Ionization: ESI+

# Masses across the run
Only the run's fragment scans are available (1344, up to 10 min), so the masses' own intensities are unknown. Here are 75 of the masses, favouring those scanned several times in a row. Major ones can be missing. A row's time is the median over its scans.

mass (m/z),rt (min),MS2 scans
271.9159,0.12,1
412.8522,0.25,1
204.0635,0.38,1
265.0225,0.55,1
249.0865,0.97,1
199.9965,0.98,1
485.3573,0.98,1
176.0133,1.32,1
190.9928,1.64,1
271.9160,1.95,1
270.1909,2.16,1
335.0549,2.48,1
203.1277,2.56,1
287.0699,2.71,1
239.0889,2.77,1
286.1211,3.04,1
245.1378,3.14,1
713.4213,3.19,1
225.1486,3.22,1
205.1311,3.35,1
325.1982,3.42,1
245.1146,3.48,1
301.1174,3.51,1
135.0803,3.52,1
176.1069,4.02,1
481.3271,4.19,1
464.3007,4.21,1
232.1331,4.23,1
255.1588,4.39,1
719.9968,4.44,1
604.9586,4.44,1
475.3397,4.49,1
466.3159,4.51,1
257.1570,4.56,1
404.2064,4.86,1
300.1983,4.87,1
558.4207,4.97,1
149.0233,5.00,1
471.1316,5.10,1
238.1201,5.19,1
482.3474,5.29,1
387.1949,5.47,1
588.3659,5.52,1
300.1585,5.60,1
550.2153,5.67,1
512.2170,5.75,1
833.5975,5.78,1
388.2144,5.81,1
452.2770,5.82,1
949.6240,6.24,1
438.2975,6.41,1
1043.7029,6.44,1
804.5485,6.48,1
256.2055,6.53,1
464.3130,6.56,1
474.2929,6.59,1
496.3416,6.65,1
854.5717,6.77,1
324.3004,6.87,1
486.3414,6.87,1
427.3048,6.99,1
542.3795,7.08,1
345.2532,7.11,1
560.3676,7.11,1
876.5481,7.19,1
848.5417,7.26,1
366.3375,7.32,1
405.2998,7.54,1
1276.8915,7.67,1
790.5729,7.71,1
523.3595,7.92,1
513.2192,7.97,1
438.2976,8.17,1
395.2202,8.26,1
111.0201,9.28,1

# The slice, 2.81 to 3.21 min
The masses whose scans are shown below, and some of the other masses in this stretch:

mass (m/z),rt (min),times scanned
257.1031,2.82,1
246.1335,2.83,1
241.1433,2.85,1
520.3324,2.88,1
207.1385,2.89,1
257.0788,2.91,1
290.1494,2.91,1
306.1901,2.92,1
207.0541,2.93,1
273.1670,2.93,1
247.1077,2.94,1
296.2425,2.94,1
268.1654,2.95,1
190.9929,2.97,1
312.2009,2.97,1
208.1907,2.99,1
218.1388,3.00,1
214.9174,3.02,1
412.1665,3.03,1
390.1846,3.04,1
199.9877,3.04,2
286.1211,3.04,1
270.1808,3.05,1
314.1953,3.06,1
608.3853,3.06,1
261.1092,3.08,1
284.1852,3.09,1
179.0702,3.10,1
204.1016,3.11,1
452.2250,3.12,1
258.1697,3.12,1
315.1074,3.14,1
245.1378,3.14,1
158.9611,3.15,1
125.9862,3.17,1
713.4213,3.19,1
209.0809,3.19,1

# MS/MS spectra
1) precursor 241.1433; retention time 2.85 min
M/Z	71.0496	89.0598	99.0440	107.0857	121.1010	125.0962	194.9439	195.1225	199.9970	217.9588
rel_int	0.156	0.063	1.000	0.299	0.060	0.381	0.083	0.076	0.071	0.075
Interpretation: C13H21O4+; most likely C13H20O4 as [M+H]+. No structure assigned. Estimated probability 0.80.
Ranked candidates for C13H20O4 [M+H]+:
6,6-dimethylundecane-2,5,7,10-tetrone, CC(=O)CCC(=O)C(C)(C)C(=O)CCC(C)=O (in silico): 13%
tridecane-2,5,9,12-tetrone, CC(=O)CCC(=O)CCCC(=O)CCC(C)=O: 8%
CC12CCC3(OO1)C(C)(C)CCC(=O)C3(C)O2: 3%
none of these: 76%
Fragment ions:
m/z 125.0962 C8H13O+
m/z 121.1010 C9H13+
m/z 107.0857 C8H11+
m/z 99.0440 C5H7O2+
m/z 89.0598 C4H9O2+
m/z 71.0496 C4H7O+

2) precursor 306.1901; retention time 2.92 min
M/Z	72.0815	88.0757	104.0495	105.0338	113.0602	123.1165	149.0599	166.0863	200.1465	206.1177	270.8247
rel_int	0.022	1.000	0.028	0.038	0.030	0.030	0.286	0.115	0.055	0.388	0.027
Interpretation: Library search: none. Tentative formulas, best first: C14H28NO6+ 0.75. If C14H28NO6+: fragment formulas: 206.1177 C12H16NO2+, 166.0863 C9H12NO2+, 149.0599 C9H9O2+, 88.0757 C4H10NO+.

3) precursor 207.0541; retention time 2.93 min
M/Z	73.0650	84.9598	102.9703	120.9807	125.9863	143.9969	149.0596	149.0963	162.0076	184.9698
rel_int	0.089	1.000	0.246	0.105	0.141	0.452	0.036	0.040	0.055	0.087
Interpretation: Likely calcium adduct ion: CaC6H15O5+. Estimated probability 0.87.

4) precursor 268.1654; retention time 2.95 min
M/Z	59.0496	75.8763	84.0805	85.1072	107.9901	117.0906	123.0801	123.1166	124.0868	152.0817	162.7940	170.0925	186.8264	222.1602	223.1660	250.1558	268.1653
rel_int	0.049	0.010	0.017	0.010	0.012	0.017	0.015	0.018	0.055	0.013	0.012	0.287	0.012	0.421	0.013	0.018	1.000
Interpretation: C13H22N3O3+; most likely C13H21N3O3 as [M+H]+. No structure assigned. Estimated probability 0.75.
Ranked candidates for C13H21N3O3 [M+H]+:
CCCCCC(=O)NC(Cc1cncn1C)C(=O)O (in silico): 14%
none of these: 86%
Fragment ions:
m/z 268.1653 C13H22N3O3+ (precursor)
m/z 250.1558 C13H20N3O2+ loss of H2O
m/z 222.1602 C12H20N3O+ loss of CH2O2
m/z 170.0925 C7H12N3O2+ loss of C6H10O
m/z 124.0868 C6H10N3+
m/z 123.1166 C9H15+
m/z 117.0906 C6H13O2+
m/z 84.0805 C5H10N+
m/z 59.0496 C3H7O+

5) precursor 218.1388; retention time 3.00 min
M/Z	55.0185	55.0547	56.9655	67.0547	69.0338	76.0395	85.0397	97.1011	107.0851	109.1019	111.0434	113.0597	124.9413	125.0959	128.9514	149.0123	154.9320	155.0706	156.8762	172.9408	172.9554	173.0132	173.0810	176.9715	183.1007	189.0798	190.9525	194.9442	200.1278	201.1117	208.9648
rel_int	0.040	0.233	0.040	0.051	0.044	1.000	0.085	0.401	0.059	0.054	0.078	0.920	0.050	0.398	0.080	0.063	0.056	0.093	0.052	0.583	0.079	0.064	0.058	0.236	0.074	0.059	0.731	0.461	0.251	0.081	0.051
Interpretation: Composition C10H20NO4+; not identified further. Estimated probability 0.99. Class: Carboxylic acids and derivatives.
Fragment ions:
m/z 201.1117 C10H17O4+ loss of NH3
m/z 200.1278 C10H18NO3+ loss of H2O
m/z 183.1007 C10H15O3+ loss of H2O + NH3
m/z 173.0810 C8H13O4+ loss of C2H7N
m/z 155.0706 C8H11O3+
m/z 125.0959 C8H13O+ loss of C2H7NO3
m/z 113.0597 C6H9O2+
m/z 111.0434 C6H7O2+
m/z 109.1019 C8H13+
m/z 107.0851 C8H11+
m/z 97.1011 C7H13+
m/z 76.0395 C2H6NO2+
m/z 69.0338 C4H5O+
m/z 67.0547 C5H7+
m/z 55.0547 C4H7+

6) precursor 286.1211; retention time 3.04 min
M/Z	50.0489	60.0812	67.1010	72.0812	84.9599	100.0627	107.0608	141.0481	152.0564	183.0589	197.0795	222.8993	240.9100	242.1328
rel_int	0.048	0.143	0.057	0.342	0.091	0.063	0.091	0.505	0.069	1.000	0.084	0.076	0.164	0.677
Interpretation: Tentative composition C12H20N3O3S+. Estimated probability 0.86.
Fragment ions:
m/z 242.1328 C11H20N3OS+ loss of CO2
m/z 183.0589 C8H11N2OS+
m/z 141.0481 C6H9N2S+
m/z 107.0608 C6H7N2+
m/z 72.0812 C4H10N+
m/z 60.0812 C3H10N+

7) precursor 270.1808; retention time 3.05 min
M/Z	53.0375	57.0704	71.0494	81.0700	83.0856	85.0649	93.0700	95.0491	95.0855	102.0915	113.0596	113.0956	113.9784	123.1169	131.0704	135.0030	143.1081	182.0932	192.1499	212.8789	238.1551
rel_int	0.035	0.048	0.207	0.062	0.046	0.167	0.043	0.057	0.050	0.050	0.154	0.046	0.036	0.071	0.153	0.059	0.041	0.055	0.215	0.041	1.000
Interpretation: C13H24N3O3+; most likely C13H23N3O3 as [M+H]+. No structure assigned. A better scan would help confirm this. Estimated probability 0.77.
Fragment ions:
m/z 238.1551 C12H20N3O2+ loss of CH4O
m/z 192.1499 C11H18N3+ loss of C2H6O3
m/z 182.0932 C8H12N3O2+ loss of C5H12O
m/z 131.0704 C6H11O3+
m/z 123.1169 C9H15+
m/z 113.0956 C7H13O+
m/z 113.0596 C6H9O2+
m/z 102.0915 C5H12NO+
m/z 95.0855 C7H11+
m/z 95.0491 C6H7O+
m/z 93.0700 C7H9+
m/z 85.0649 C5H9O+
m/z 83.0856 C6H11+
m/z 81.0700 C6H9+
m/z 71.0494 C4H7O+
m/z 57.0704 C4H9+

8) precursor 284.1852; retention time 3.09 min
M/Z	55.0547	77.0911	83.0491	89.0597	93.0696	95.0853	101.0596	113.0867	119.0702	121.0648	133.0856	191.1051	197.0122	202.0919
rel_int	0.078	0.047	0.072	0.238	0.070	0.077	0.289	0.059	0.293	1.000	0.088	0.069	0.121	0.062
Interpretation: C15H26NO4+; most likely C15H22O4 as [M+NH4]+. No structure assigned. Estimated probability 0.87.
Fragment ions:
m/z 121.0648 C8H9O+
m/z 119.0702 C5H11O3+
m/z 101.0596 C5H9O2+
m/z 95.0853 C7H11+
m/z 93.0696 C7H9+
m/z 83.0491 C5H7O+
m/z 55.0547 C4H7+

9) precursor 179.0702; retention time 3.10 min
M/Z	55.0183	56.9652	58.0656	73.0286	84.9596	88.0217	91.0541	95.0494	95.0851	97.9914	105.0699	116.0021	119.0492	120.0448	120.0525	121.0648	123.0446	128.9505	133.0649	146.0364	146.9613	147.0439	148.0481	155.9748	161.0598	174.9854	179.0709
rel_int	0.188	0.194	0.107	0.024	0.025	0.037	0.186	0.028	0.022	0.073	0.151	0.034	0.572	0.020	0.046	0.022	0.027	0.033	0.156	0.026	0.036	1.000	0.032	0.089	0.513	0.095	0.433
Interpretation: Putatively Coniferyl aldehyde (C10H10O3, [M+H]+): c1(O)ccc(C=CC=O)cc1OC.
Fragment ions:
m/z 179.0709 C10H11O3+ (precursor)
m/z 161.0598 C10H9O2+ loss of H2O
m/z 147.0439 C9H7O2+ coumaroyl acylium
m/z 133.0649 C9H9O+ loss of CH2O2
m/z 123.0446 C7H7O2+ from *c1ccc(O)c(OC)c1
m/z 121.0648 C8H9O+ loss of C2H2O2
m/z 119.0492 C8H7O+ loss of C2H4O2
m/z 105.0699 C8H9+ loss of C2H2O3
m/z 95.0851 C7H11+ loss of C3O3
m/z 95.0494 C6H7O+ loss of C4H4O2
m/z 91.0541 C7H7+ benzyl/tropylium
m/z 55.0183 C3H3O+

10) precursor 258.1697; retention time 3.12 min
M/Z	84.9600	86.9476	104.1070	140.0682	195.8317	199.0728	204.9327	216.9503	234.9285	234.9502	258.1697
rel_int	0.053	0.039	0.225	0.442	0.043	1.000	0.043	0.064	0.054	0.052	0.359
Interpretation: Tentative composition C13H24NO4+. This ion alone may not settle the call. Much of the strong signal is not assigned to this ion.

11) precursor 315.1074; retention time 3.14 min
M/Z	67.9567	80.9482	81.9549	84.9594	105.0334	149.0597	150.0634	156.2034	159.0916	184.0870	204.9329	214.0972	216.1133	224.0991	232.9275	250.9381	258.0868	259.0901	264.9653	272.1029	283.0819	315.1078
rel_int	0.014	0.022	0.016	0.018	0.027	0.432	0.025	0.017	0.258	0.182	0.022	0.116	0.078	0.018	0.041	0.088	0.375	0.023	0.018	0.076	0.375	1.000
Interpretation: C15H15N4O4+; most likely C15H14N4O4 as [M+H]+. No structure assigned. A better scan would help confirm this. Estimated probability 0.78.
Fragment ions:
m/z 315.1078 C15H15N4O4+ (precursor)
m/z 283.0819 C14H11N4O3+ loss of CH4O
m/z 272.1029 C14H14N3O3+ loss of HNCO
m/z 258.0868 C13H12N3O3+ loss of C2H3NO
m/z 216.1133 C12H14N3O+ loss of C3HNO3
m/z 214.0972 C12H12N3O+
m/z 184.0870 C11H10N3+
m/z 159.0916 C10H11N2+
m/z 149.0597 C9H9O2+
m/z 105.0334 C7H5O+

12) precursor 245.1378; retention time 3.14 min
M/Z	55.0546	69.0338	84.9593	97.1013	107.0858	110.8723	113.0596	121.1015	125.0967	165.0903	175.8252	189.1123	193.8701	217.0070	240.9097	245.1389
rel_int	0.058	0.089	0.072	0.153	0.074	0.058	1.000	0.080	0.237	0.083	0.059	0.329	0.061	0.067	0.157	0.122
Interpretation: Tentative composition C12H21O5+. A better scan would help confirm this. Estimated probability 0.87.
Fragment ions:
m/z 245.1389 C12H21O5+ (precursor)
m/z 189.1123 C9H17O4+ loss of C3H4O
m/z 165.0903 C10H13O2+
m/z 125.0967 C8H13O+
m/z 121.1015 C9H13+
m/z 113.0596 C6H9O2+
m/z 107.0858 C8H11+
m/z 97.1013 C7H13+
m/z 69.0338 C4H5O+
m/z 55.0546 C4H7+

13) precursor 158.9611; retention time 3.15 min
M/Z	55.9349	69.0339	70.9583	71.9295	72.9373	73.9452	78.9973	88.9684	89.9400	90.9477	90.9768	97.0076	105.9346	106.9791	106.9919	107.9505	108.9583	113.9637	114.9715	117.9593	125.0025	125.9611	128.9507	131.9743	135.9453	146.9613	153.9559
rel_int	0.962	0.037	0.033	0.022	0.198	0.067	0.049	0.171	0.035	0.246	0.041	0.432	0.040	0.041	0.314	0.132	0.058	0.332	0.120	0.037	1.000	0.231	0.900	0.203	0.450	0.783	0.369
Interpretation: Reads as inorganic or metal-containing ion. Estimated probability 0.80.

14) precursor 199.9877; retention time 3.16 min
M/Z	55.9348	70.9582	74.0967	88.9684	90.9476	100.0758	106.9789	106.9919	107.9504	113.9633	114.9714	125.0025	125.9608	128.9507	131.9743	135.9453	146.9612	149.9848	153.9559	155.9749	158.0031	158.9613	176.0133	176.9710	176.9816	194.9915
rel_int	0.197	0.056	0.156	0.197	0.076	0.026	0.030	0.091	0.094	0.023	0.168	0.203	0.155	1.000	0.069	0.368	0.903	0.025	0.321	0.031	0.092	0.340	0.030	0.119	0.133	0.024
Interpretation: Reads as inorganic or metal-containing ion. Estimated probability 0.80.

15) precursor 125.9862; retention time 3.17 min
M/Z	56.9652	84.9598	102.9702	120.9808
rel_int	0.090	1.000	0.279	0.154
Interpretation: Likely calcium adduct ion: CaC3H4NO2+. Estimated probability 0.65.

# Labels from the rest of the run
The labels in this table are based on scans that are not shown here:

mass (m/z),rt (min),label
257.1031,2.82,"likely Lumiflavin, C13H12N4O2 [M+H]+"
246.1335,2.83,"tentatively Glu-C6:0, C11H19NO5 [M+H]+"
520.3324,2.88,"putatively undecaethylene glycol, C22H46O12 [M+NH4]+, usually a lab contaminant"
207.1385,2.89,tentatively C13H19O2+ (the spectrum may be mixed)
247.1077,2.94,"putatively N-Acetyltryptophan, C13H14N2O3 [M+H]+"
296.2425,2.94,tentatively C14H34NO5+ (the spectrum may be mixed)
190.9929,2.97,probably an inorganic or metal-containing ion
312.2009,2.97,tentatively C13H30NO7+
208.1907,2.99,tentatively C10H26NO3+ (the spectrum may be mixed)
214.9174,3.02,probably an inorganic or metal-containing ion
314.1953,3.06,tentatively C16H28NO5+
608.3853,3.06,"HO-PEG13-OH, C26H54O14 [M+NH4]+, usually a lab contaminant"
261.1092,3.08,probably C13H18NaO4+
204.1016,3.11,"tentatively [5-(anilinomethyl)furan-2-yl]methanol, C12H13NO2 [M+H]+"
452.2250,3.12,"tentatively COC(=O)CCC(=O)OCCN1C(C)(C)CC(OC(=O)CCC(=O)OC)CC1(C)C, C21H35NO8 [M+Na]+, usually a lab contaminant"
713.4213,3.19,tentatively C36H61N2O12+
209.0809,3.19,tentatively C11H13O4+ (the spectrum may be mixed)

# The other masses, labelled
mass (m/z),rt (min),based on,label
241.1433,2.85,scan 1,probably C13H20O4 [M+H]+
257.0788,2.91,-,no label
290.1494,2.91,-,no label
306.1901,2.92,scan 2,no label
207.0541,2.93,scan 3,probably a calcium adduct ion
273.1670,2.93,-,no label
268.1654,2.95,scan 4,probably C13H21N3O3 [M+H]+
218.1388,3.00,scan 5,C10H20NO4+
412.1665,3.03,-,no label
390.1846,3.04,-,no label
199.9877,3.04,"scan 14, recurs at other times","probably an inorganic or metal-containing ion (perhaps background, or a peak's tail)"
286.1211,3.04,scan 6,tentatively C12H20N3O3S+
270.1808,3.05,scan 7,probably C13H23N3O3 [M+H]+
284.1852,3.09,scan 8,probably C15H22O4 [M+NH4]+
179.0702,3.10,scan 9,"putatively Coniferyl aldehyde, C10H10O3 [M+H]+"
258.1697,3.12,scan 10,tentatively C13H24NO4+ (the spectrum may be mixed)
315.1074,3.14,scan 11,probably C15H14N4O4 [M+H]+
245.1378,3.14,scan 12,tentatively C12H21O5+
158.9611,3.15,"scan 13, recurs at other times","probably an inorganic or metal-containing ion (perhaps background, or a peak's tail)"
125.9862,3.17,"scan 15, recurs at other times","probably a calcium adduct ion (perhaps background, or a peak's tail)"